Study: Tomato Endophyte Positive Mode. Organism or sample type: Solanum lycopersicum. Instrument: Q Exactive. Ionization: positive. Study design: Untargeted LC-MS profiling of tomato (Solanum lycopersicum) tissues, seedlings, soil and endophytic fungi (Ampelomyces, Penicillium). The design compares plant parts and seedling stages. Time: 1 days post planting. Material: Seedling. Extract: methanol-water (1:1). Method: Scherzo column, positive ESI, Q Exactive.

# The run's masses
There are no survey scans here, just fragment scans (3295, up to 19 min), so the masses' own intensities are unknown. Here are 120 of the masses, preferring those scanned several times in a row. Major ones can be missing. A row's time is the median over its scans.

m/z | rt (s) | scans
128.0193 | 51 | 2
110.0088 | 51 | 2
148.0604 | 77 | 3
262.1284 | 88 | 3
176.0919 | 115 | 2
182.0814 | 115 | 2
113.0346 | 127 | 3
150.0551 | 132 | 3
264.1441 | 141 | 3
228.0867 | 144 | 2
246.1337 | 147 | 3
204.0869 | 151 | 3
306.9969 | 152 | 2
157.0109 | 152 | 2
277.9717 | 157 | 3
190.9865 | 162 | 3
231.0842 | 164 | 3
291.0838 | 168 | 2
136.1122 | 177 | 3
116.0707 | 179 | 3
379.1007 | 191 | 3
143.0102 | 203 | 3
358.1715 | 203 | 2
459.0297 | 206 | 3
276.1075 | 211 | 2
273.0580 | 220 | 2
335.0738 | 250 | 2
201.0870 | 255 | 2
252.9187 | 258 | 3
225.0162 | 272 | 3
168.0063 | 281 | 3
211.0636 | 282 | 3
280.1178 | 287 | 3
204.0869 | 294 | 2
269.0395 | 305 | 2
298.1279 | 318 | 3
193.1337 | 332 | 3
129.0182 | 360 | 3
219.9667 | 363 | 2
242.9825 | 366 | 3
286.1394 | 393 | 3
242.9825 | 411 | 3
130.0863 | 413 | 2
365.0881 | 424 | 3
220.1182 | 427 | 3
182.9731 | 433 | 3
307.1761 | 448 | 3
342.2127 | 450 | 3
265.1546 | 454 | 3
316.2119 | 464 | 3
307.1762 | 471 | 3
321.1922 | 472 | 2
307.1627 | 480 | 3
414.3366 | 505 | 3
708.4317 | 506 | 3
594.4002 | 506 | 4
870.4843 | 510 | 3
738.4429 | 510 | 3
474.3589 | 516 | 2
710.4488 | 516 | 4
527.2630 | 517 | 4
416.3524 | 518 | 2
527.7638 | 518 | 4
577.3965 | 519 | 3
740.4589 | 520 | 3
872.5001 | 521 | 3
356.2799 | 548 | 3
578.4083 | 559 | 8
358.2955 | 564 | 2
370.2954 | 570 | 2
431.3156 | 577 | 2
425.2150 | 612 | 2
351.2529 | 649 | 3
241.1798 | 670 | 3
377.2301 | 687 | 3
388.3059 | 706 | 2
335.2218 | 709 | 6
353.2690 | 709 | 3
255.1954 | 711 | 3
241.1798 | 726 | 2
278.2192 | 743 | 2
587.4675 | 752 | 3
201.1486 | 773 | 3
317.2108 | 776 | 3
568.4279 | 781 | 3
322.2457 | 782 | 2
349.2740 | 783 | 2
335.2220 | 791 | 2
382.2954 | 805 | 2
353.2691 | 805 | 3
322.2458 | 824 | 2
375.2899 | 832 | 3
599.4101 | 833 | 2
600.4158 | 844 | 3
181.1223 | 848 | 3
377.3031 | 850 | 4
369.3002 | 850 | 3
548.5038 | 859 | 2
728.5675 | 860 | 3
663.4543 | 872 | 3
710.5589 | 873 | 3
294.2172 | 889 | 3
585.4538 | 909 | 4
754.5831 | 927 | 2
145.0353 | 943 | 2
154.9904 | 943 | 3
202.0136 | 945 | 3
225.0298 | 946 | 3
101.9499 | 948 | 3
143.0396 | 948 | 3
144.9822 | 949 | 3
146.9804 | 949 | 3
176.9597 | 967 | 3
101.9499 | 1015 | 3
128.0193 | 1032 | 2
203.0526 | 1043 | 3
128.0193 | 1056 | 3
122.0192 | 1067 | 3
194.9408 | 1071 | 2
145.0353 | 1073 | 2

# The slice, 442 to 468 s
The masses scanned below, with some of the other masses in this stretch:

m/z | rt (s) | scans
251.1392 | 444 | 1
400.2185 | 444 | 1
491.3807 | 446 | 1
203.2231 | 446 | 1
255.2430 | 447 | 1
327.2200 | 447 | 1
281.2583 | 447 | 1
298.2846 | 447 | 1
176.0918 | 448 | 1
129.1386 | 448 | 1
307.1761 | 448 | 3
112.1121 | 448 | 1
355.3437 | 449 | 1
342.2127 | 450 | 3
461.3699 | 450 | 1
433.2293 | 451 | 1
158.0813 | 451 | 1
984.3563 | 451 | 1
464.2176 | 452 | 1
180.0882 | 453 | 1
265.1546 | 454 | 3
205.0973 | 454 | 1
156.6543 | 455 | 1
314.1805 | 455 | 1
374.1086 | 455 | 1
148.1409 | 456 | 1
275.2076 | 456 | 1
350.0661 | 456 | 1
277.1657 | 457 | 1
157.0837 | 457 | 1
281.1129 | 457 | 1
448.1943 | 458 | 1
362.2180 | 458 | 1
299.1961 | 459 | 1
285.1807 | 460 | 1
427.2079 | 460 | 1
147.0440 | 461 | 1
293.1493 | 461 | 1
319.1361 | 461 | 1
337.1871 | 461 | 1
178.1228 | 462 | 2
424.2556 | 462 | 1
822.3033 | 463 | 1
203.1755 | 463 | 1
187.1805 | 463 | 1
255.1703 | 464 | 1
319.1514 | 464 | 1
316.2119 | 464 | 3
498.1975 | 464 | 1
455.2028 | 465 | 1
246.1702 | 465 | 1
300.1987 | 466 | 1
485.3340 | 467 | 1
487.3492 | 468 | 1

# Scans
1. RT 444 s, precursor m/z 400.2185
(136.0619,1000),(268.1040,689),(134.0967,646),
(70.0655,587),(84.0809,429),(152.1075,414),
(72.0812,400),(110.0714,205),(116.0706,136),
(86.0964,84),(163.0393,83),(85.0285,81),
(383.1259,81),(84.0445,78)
Small ions: 152.1075 C9H14NO+, 136.0619 C5H6N5+, 134.0967 C9H12N+, 116.0706 C5H10NO2+, 110.0714 C5H8N3+, 86.0964 C5H12N+, 85.0285 C4H5O2+, 84.0809 C5H10N+, 84.0445 C4H6NO+, 72.0812 C4H10N+, 70.0655 C4H8N+. Commonly read as 136.0619 (protonated adenine), 110.0714 (histidine immonium), 84.0809 (lysine or pipecolate immonium), though other structures fit.

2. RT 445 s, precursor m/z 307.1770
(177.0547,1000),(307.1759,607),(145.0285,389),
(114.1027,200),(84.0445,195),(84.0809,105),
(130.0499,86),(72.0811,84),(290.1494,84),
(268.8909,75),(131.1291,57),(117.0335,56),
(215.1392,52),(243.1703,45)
[M+H]+ of C15H22N4O3, probably Feruloyl agmatine, COc1cc(C=CC(=O)NCCCCNC(=N)N)ccc1O.
Peak formulas, by exact mass:
  307.1759 C15H23N4O3+ (precursor)
  290.1494 C15H20N3O3+ (NH3 lost)
  215.1392 C10H19N2O3+ (C5H4N2 lost)
  177.0547 C10H9O3+ feruloyl acylium
  145.0285 C9H5O2+
  131.1291 C5H15N4+ (piece *NCCCCNC(=N)N)
  130.0499 C5H8NO3+
  117.0335 C8H5O+
  114.1027 C5H12N3+ (piece *CCCCNC(=N)N)
  84.0809 C5H10N+
  84.0445 C4H6NO+
  72.0811 C4H10N+
Candidates for C15H22N4O3 [M+H]+, with the chance of each:
  0.76 Feruloyl agmatine, COc1cc(C=CC(=O)NCCCCNC(=N)N)ccc1O
  0.24 none of these

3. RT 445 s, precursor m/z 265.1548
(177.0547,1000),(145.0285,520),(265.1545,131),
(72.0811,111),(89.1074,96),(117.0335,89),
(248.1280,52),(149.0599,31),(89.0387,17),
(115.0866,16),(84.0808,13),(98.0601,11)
C14H20N2O3, seen as [M+H]+. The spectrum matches Feruloylputrescine, COc1cc(C=CC(=O)NCCCCN)ccc1O (MSI level 2).
Peak formulas, by exact mass:
  265.1545 C14H21N2O3+ (precursor)
  248.1280 C14H18NO3+ (NH3 lost)
  177.0547 C10H9O3+ feruloyl acylium
  149.0599 C9H9O2+ (piece *C=Cc1ccc(O)c(OC)c1)
  145.0285 C9H5O2+
  117.0335 C8H5O+
  115.0866 C5H11N2O+ (piece *C(=O)NCCCCN)
  98.0601 C5H8NO+
  89.1074 C4H13N2+ (piece *NCCCCN)
  89.0387 C7H5+
  72.0811 C4H10N+ (piece *CCCCN)

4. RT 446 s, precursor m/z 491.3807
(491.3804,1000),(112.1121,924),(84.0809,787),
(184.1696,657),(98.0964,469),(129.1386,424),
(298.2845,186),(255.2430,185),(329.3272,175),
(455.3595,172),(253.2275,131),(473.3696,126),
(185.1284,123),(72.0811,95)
C24H51N4O6+; most likely C24H50N4O6 as [M+H]+. No structure assigned.
Peak formulas, by exact mass:
  491.3804 C24H51N4O6+ (precursor)
  473.3696 C24H49N4O5+ (H2O lost)
  455.3595 C24H47N4O4+ (2 H2O lost)
  329.3272 C18H41N4O+
  298.2845 C17H36N3O+
  255.2430 C15H31N2O+
  253.2275 C15H29N2O+
  185.1284 C9H17N2O2+
  184.1696 C11H22NO+
  129.1386 C7H17N2+
  112.1121 C7H14N+
  98.0964 C6H12N+
  84.0809 C5H10N+
  72.0811 C4H10N+

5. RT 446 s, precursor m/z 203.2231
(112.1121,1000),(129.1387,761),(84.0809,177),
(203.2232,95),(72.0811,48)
[M+H]+ of C10H26N4: Spermine, NCCCNCCCCNCCCN. Much of the strong signal is not assigned to this ion.

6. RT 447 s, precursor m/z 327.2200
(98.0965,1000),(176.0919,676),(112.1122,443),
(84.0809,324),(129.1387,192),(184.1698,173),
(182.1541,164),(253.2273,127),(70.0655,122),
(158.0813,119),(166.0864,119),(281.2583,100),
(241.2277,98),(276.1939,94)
Small ions: 129.1387 C7H17N2+, 112.1122 C7H14N+, 98.0965 C6H12N+, 84.0809 C5H10N+, 70.0655 C4H8N+. Commonly read as 84.0809 (lysine or pipecolate immonium), though other structures fit.

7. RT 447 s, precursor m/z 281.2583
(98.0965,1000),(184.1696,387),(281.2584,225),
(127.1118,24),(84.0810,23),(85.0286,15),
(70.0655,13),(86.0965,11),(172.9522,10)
Candidate ion formulas, none certain: C17H33N2O+ 0.82. Under C17H33N2O+: assigned ions: 184.1696 C11H22NO+, 98.0965 C6H12N+.

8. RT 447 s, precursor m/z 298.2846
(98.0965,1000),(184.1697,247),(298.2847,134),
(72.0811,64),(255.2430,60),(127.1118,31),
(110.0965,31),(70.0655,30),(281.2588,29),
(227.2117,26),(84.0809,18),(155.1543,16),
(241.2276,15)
Level 4: C17H36N3O+.
Peak formulas, by exact mass:
  298.2847 C17H36N3O+ (precursor)
  255.2430 C15H31N2O+ (C2H5N lost)
  184.1697 C11H22NO+
  98.0965 C6H12N+
  72.0811 C4H10N+

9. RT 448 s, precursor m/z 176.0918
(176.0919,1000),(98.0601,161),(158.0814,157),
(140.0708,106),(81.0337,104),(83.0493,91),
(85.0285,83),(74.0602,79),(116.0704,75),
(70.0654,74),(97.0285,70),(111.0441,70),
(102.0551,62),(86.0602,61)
Ion formula C7H14NO4+; adduct and structure open.
Peak formulas, by exact mass:
  176.0919 C7H14NO4+ (precursor)
  158.0814 C7H12NO3+ (H2O lost)
  140.0708 C7H10NO2+ (2 H2O lost)
  116.0704 C5H10NO2+ (C2H4O2 lost)
  111.0441 C6H7O2+
  102.0551 C4H8NO2+ (C3H6O2 lost)
  98.0601 C5H8NO+ (C2H6O3 lost)
  97.0285 C5H5O2+
  86.0602 C4H8NO+ (C3H6O3 lost)
  85.0285 C4H5O2+ (C3H9NO2 lost)
  83.0493 C5H7O+ (C2H7NO3 lost)
  81.0337 C5H5O+
  74.0602 C3H8NO+
  70.0654 C4H8N+

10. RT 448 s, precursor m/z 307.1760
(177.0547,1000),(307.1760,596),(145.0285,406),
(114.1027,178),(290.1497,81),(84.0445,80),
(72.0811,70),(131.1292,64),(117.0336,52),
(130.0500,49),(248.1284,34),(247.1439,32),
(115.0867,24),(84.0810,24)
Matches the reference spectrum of Feruloyl agmatine. Formula C15H22N4O3, ion [M+H]+, structure COc1cc(C=CC(=O)NCCCCN=C(N)N)ccc1O. Belongs to Cinnamic acids and derivatives.
Peak formulas, by exact mass:
  307.1760 C15H23N4O3+ (precursor)
  177.0547 C10H9O3+ feruloyl acylium
  145.0285 C9H5O2+
  131.1292 C5H15N4+ (piece *NCCCCN=C(N)N)
  114.1027 C5H12N3+ (piece *CCCCN=C(N)N)
  72.0811 C4H10N+

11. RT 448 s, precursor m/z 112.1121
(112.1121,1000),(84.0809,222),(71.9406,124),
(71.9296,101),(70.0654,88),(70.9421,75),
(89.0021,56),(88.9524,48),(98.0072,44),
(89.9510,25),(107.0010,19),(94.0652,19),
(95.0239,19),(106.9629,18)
Ion formula C7H14N+; adduct and structure open. Possibly formed in the source.

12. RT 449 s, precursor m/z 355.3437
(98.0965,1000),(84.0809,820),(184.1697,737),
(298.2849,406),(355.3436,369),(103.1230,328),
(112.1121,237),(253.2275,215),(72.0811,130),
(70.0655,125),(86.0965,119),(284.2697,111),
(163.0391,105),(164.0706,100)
Tentative composition C20H43N4O+.
Peak formulas, by exact mass:
  355.3436 C20H43N4O+ (precursor)
  298.2849 C17H36N3O+ (C3H7N lost)
  284.2697 C16H34N3O+ (C4H9N lost)
  253.2275 C15H29N2O+
  184.1697 C11H22NO+
  112.1121 C7H14N+
  103.1230 C5H15N2+
  98.0965 C6H12N+
  86.0965 C5H12N+
  84.0809 C5H10N+
  72.0811 C4H10N+
  70.0655 C4H8N+

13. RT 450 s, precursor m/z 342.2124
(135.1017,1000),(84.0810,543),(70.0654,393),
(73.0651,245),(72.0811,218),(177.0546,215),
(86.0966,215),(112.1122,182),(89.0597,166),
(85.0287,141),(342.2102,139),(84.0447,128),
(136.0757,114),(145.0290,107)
Candidate ion formulas, none certain: C14H32NO8+ 0.61. Under C14H32NO8+: peaks explained: 177.0546 C10H9O3+, 145.0290 C9H5O2+, 135.1017 C6H15O3+, 89.0597 C4H9O2+, 85.0287 C4H5O2+, 73.0651 C4H9O+.

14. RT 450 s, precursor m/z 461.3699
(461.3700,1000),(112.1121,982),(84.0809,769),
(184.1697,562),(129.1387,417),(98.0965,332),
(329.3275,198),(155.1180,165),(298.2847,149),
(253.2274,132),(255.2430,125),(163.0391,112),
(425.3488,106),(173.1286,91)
Tentative composition C23H49N4O5+.
Peak formulas, by exact mass:
  461.3700 C23H49N4O5+ (precursor)
  425.3488 C23H45N4O3+ (2 H2O lost)
  329.3275 C18H41N4O+
  298.2847 C17H36N3O+
  255.2430 C15H31N2O+
  253.2274 C15H29N2O+
  184.1697 C11H22NO+
  173.1286 C8H17N2O2+
  163.0391 C9H7O3+
  155.1180 C8H15N2O+
  129.1387 C7H17N2+
  112.1121 C7H14N+
  98.0965 C6H12N+
  84.0809 C5H10N+

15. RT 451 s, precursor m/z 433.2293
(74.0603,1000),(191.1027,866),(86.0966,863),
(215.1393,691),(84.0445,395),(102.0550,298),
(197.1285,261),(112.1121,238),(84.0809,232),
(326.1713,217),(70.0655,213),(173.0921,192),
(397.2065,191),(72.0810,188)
C18H33N4O8+; most likely C18H32N4O8 as [M+H]+. No structure assigned.
Peak formulas, by exact mass:
  397.2065 C18H29N4O6+ (2 H2O lost)
  326.1713 C15H24N3O5+
  215.1393 C10H19N2O3+
  197.1285 C10H17N2O2+
  191.1027 C7H15N2O4+
  173.0921 C7H13N2O3+
  112.1121 C7H14N+
  102.0550 C4H8NO2+
  86.0966 C5H12N+
  84.0809 C5H10N+
  84.0445 C4H6NO+
  74.0603 C3H8NO+
  72.0810 C4H10N+
  70.0655 C4H8N+

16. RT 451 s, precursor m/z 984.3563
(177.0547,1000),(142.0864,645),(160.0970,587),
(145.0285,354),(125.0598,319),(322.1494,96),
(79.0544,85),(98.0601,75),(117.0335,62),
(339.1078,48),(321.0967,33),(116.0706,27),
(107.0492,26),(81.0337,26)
Tentative composition C41H62NO26+.
Peak formulas, by exact mass:
  339.1078 C16H19O8+
  322.1494 C13H24NO8+
  177.0547 C10H9O3+
  160.0970 C7H14NO3+
  145.0285 C9H5O2+
  142.0864 C7H12NO2+
  125.0598 C7H9O2+
  117.0335 C8H5O+
  98.0601 C5H8NO+
  79.0544 C6H7+

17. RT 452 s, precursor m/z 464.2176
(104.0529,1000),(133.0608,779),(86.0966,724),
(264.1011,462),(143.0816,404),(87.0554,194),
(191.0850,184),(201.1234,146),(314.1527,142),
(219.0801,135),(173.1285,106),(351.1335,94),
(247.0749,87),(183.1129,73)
C18H34N5O7S+; most likely C18H33N5O7S as [M+H]+. No structure assigned. Likely class: Polypeptides.
Peak formulas, by exact mass:
  351.1335 C12H23N4O6S+
  314.1527 C14H24N3O3S+
  264.1011 C9H18N3O4S+
  201.1234 C9H17N2O3+
  183.1129 C9H15N2O2+
  173.1285 C8H17N2O2+
  143.0816 C6H11N2O2+
  133.0608 C4H9N2O3+
  104.0529 C4H10NS+
  87.0554 C3H7N2O+
  86.0966 C5H12N+
Candidates for C18H33N5O7S [M+H]+, with the chance of each:
  0.13 CCC(C)C(N)C(=O)NC(CO)C(=O)NC(CCSC)C(=O)NC(CC(N)=O)C(=O)O (in silico)
  0.87 none of these

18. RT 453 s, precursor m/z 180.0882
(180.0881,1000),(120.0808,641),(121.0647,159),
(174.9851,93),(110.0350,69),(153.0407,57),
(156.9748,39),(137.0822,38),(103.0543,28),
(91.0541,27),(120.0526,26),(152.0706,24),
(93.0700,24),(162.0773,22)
Tentative composition C7H10N5O+.

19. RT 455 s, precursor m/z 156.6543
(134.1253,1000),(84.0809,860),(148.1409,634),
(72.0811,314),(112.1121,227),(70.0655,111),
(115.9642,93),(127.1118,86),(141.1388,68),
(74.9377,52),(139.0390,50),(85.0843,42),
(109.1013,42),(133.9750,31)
Unassigned.

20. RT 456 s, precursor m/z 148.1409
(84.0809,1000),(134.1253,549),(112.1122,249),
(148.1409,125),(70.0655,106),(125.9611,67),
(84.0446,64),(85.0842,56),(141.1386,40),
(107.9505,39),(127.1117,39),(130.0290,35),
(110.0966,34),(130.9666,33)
Unassigned.

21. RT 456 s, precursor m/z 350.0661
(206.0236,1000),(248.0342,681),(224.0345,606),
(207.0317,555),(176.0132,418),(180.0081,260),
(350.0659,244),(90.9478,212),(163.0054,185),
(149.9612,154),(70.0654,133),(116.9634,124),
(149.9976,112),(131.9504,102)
Reads as iron adduct ion (FeC12H22O8+).

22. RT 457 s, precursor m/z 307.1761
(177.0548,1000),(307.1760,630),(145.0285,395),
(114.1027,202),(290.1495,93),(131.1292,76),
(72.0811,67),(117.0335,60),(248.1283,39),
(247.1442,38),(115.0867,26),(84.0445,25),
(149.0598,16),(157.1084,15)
C15H22N4O3, seen as [M+H]+. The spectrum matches Feruloyl agmatine, COc1cc(C=CC(=O)NCCCCN=C(N)N)ccc1O (MSI level 2).
Peak formulas, by exact mass:
  307.1760 C15H23N4O3+ (precursor)
  177.0548 C10H9O3+ feruloyl acylium
  145.0285 C9H5O2+
  131.1292 C5H15N4+ (piece *NCCCCN=C(N)N)
  114.1027 C5H12N3+ (piece *CCCCN=C(N)N)
  72.0811 C4H10N+

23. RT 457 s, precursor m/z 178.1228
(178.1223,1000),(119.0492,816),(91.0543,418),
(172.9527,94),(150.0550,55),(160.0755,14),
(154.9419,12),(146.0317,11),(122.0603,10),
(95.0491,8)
Ion formula C11H16NO+; adduct and structure open.
Peak formulas, by exact mass:
  178.1223 C11H16NO+ (precursor)
  119.0492 C8H7O+ (C3H9N lost)
  91.0543 C7H7+ (C4H9NO lost)
Candidates for C11H16NO [M]+, with the chance of each:
  0.12 [(E)-2-(4-hydroxyphenyl)ethenyl]-trimethylazanium, C[N+](C)(C)C=Cc1ccc(O)cc1
  0.10 trimethyl(phenacyl)azanium, C[N+](C)(C)CC(=O)c1ccccc1
  0.06 trimethyl-(4-methylbenzoyl)azanium, Cc1ccc(C(=O)[N+](C)(C)C)cc1
  0.05 (2-formylphenyl)methyl-trimethylazanium, C[N+](C)(C)Cc1ccccc1C=O
  0.67 none of these

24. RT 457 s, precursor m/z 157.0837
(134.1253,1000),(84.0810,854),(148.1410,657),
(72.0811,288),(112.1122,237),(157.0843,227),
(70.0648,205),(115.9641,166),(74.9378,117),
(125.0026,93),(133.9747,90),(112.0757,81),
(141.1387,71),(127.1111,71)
Small ions: 84.0810 C5H10N+. Commonly read as 84.0810 (lysine or pipecolate immonium), though other structures fit.

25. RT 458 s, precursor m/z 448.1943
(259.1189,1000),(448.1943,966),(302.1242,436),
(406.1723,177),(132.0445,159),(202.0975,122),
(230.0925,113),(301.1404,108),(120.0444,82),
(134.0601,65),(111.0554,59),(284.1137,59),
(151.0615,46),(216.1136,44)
Tentatively NC1=NC2NCC(CNc3ccc(C(=O)NC(CCC(=O)O)C(=O)O)cc3)NC2C(=O)N1 (C19H25N7O6, [M+H]+). Likely class: Carboxylic acids and derivatives.
Peak formulas, by exact mass:
  448.1943 C19H26N7O6+ (precursor)
  406.1723 C18H24N5O6+ (CH2N2 lost)
  302.1242 C14H16N5O3+
  230.0925 C12H12N3O2+
  216.1136 C12H14N3O+
  202.0975 C11H12N3O+
  151.0615 C6H7N4O+
  134.0601 C8H8NO+
  132.0445 C8H6NO+
  120.0444 C7H6NO+
  111.0554 C5H7N2O+
Candidates for C19H25N7O6 [M+H]+, with the chance of each:
  0.59 NC1=NC2NCC(CNc3ccc(C(=O)NC(CCC(=O)O)C(=O)O)cc3)NC2C(=O)N1
  0.41 none of these

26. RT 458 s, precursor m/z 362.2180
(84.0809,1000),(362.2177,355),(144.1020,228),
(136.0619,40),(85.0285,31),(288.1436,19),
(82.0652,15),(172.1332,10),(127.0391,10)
Small ions: 144.1020 C7H14NO2+, 84.0809 C5H10N+. Commonly read as 84.0809 (lysine or pipecolate immonium), though other structures fit. Candidate ion formulas, none certain: C17H32NO7+ 0.76.

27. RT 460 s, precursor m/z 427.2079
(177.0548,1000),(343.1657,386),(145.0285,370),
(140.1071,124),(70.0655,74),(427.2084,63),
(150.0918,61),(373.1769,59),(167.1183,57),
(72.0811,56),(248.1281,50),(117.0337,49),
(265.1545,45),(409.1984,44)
C20H31N2O8+; most likely C20H30N2O8 as [M+H]+. No structure assigned.
Peak formulas, by exact mass:
  427.2084 C20H31N2O8+ (precursor)
  409.1984 C20H29N2O7+ (H2O lost)
  373.1769 C20H25N2O5+ (3 H2O lost)
  343.1657 C19H23N2O4+
  265.1545 C14H21N2O3+
  248.1281 C14H18NO3+
  177.0548 C10H9O3+
  167.1183 C9H15N2O+
  150.0918 C9H12NO+
  145.0285 C9H5O2+
  140.1071 C8H14NO+
  117.0337 C8H5O+
  72.0811 C4H10N+
  70.0655 C4H8N+
Candidates for C20H30N2O8 [M+H]+, with the chance of each:
  0.22 COc1cc(C=CC(=O)NCCCCNCC(=O)C(O)C(O)C(O)CO)ccc1O (in silico)
  0.78 none of these

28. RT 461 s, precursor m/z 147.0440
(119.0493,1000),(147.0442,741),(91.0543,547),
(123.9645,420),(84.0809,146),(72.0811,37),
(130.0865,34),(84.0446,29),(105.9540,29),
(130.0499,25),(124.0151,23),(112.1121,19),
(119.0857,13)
Neutral losses: CO to 119.0493. Small ions: 91.0543 C7H7+, 84.0809 C5H10N+. Commonly read as 91.0543 (benzyl or tropylium), though other structures fit.

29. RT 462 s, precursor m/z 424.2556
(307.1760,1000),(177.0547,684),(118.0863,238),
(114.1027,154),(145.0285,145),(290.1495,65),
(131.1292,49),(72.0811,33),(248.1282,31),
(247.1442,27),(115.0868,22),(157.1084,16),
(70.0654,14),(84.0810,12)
Small ions: 118.0863 C5H12NO2+, 114.1027 C5H12N3+.

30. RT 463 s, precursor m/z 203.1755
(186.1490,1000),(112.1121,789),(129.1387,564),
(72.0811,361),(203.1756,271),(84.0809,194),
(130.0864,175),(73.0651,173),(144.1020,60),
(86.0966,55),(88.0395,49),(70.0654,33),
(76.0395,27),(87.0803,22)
Ion formula C10H23N2O2+; adduct and structure open.
Peak formulas, by exact mass:
  203.1756 C10H23N2O2+ (precursor)
  186.1490 C10H20NO2+ (NH3 lost)
  144.1020 C7H14NO2+ (C3H9N lost)
  130.0864 C6H12NO2+ (C4H11N lost)
  129.1387 C7H17N2+ (C3H6O2 lost)
  112.1121 C7H14N+ (C3H9NO2 lost)
  88.0395 C3H6NO2+
  86.0966 C5H12N+
  84.0809 C5H10N+
  73.0651 C4H9O+
  72.0811 C4H10N+

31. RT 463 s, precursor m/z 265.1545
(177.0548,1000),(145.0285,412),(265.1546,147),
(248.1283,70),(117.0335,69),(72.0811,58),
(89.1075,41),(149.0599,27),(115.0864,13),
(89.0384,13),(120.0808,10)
[M+H]+ of Feruloylputrescine (C14H20N2O3); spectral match. COc1cc(C=CC(=O)NCCCCN)ccc1O. Compound class: Phenylpropanoids and polyketides > Cinnamic acids and derivatives.
Peak formulas, by exact mass:
  265.1546 C14H21N2O3+ (precursor)
  248.1283 C14H18NO3+ (NH3 lost)
  177.0548 C10H9O3+ feruloyl acylium
  145.0285 C9H5O2+
  117.0335 C8H5O+
  115.0864 C5H11N2O+ (piece *C(=O)NCCCCN)
  89.1075 C4H13N2+ (piece *NCCCCN)
  72.0811 C4H10N+ (piece *CCCCN)

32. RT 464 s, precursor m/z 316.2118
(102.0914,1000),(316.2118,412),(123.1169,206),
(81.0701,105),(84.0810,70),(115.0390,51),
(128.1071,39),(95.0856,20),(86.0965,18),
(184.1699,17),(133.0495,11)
C16H30NO5+; most likely C16H29NO5 as [M+H]+. No structure assigned.
Peak formulas, by exact mass:
  316.2118 C16H30NO5+ (precursor)
  123.1169 C9H15+
  115.0390 C5H7O3+
  102.0914 C5H12NO+
  84.0810 C5H10N+
  81.0701 C6H9+
Candidates for C16H29NO5 [M+H]+, with the chance of each:
  0.11 COC(=O)CCC(=O)OCCN1C(C)(C)CC(O)CC1(C)C
  0.03 CC1(C)CC(OC(=O)CCCC(=O)O)CC(C)(C)N1CCO (in silico)
  0.03 COC(=O)CCC(=O)OC1CC(C)(C)N(CCO)C(C)(C)C1 (in silico)
  0.83 none of these

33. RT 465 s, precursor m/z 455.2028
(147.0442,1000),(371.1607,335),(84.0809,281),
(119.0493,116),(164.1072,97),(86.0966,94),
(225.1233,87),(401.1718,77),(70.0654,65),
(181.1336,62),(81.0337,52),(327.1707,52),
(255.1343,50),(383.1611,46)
C21H31N2O9+; most likely C21H30N2O9 as [M+H]+. No structure assigned.
Peak formulas, by exact mass:
  401.1718 C21H25N2O6+ (3 H2O lost)
  383.1611 C21H23N2O5+
  371.1607 C20H23N2O5+
  327.1707 C19H23N2O3+
  255.1343 C12H19N2O4+
  225.1233 C11H17N2O3+
  181.1336 C10H17N2O+
  164.1072 C10H14NO+
  147.0442 C9H7O2+
  119.0493 C8H7O+
  86.0966 C5H12N+
  84.0809 C5H10N+
  81.0337 C5H5O+
  70.0654 C4H8N+

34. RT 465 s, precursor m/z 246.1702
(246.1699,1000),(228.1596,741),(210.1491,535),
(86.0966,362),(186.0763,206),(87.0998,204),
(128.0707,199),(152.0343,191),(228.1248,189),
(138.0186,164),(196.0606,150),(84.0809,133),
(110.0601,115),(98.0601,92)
Ion formula C12H24NO4+; adduct and structure open.
Peak formulas, by exact mass:
  246.1699 C12H24NO4+ (precursor)
  228.1596 C12H22NO3+ (H2O lost)
  210.1491 C12H20NO2+ (2 H2O lost)
  128.0707 C6H10NO2+
  110.0601 C6H8NO+
  98.0601 C5H8NO+
  86.0966 C5H12N+
  84.0809 C5H10N+

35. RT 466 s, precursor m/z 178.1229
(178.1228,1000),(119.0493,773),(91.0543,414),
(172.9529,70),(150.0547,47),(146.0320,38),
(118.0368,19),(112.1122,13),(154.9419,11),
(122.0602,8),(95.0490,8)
Ion formula C11H16NO+; adduct and structure open.
Peak formulas, by exact mass:
  178.1228 C11H16NO+ (precursor)
  119.0493 C8H7O+ (C3H9N lost)
  91.0543 C7H7+ (C4H9NO lost)
Candidates for C11H16NO [M]+, with the chance of each:
  0.12 [(E)-2-(4-hydroxyphenyl)ethenyl]-trimethylazanium, C[N+](C)(C)C=Cc1ccc(O)cc1
  0.10 trimethyl(phenacyl)azanium, C[N+](C)(C)CC(=O)c1ccccc1
  0.06 trimethyl-(4-methylbenzoyl)azanium, Cc1ccc(C(=O)[N+](C)(C)C)cc1
  0.05 (2-formylphenyl)methyl-trimethylazanium, C[N+](C)(C)Cc1ccccc1C=O
  0.67 none of these

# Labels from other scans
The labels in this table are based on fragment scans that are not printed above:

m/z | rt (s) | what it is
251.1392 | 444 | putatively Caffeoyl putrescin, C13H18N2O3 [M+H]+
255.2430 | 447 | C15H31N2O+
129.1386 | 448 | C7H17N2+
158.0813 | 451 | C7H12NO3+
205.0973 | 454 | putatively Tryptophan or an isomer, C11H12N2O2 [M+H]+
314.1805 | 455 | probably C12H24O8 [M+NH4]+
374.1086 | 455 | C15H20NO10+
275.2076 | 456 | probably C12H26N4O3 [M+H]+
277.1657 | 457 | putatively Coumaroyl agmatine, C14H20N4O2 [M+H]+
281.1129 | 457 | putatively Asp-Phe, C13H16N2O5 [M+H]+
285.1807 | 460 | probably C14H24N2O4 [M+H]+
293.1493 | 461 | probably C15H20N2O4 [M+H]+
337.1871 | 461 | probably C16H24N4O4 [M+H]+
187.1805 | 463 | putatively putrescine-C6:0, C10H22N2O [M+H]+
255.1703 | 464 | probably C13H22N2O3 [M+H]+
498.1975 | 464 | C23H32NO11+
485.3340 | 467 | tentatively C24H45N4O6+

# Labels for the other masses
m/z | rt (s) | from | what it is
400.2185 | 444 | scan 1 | not assigned
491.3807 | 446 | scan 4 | probably C24H50N4O6 [M+H]+
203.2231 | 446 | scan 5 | likely Spermine, C10H26N4 [M+H]+ (the spectrum may be mixed)
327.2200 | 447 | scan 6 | not assigned
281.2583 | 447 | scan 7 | not assigned
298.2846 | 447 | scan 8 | C17H36N3O+
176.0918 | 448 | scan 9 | C7H14NO4+
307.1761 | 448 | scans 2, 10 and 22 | likely Feruloyl agmatine, C15H22N4O3 [M+H]+
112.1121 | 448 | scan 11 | probably C7H14N+
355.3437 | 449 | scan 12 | tentatively C20H43N4O+
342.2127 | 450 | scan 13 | not assigned
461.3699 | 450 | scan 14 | tentatively C23H49N4O5+
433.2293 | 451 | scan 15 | probably C18H32N4O8 [M+H]+
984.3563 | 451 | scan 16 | tentatively C41H62NO26+
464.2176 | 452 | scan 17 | probably C18H33N5O7S [M+H]+
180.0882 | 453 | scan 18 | tentatively C7H10N5O+
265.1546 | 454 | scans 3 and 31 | putatively Feruloylputrescine, C14H20N2O3 [M+H]+
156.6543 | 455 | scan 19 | not assigned
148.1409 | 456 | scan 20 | not assigned
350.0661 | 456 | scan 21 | probably an iron adduct ion
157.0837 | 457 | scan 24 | not assigned
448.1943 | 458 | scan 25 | tentatively NC1=NC2NCC(CNc3ccc(C(=O)NC(CCC(=O)O)C(=O)O)cc3)NC2C(=O)N1, C19H25N7O6 [M+H]+
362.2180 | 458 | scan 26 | not assigned
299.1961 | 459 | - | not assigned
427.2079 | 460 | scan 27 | probably C20H30N2O8 [M+H]+
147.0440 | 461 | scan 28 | not assigned
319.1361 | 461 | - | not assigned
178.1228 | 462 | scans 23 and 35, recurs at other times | C11H16NO+ (perhaps background, or a peak's tail)
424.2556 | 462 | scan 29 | not assigned
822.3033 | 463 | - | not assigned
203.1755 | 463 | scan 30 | C10H23N2O2+
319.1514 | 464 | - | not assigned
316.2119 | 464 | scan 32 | probably C16H29NO5 [M+H]+
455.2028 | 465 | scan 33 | probably C21H30N2O9 [M+H]+
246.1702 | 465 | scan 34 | C12H24NO4+
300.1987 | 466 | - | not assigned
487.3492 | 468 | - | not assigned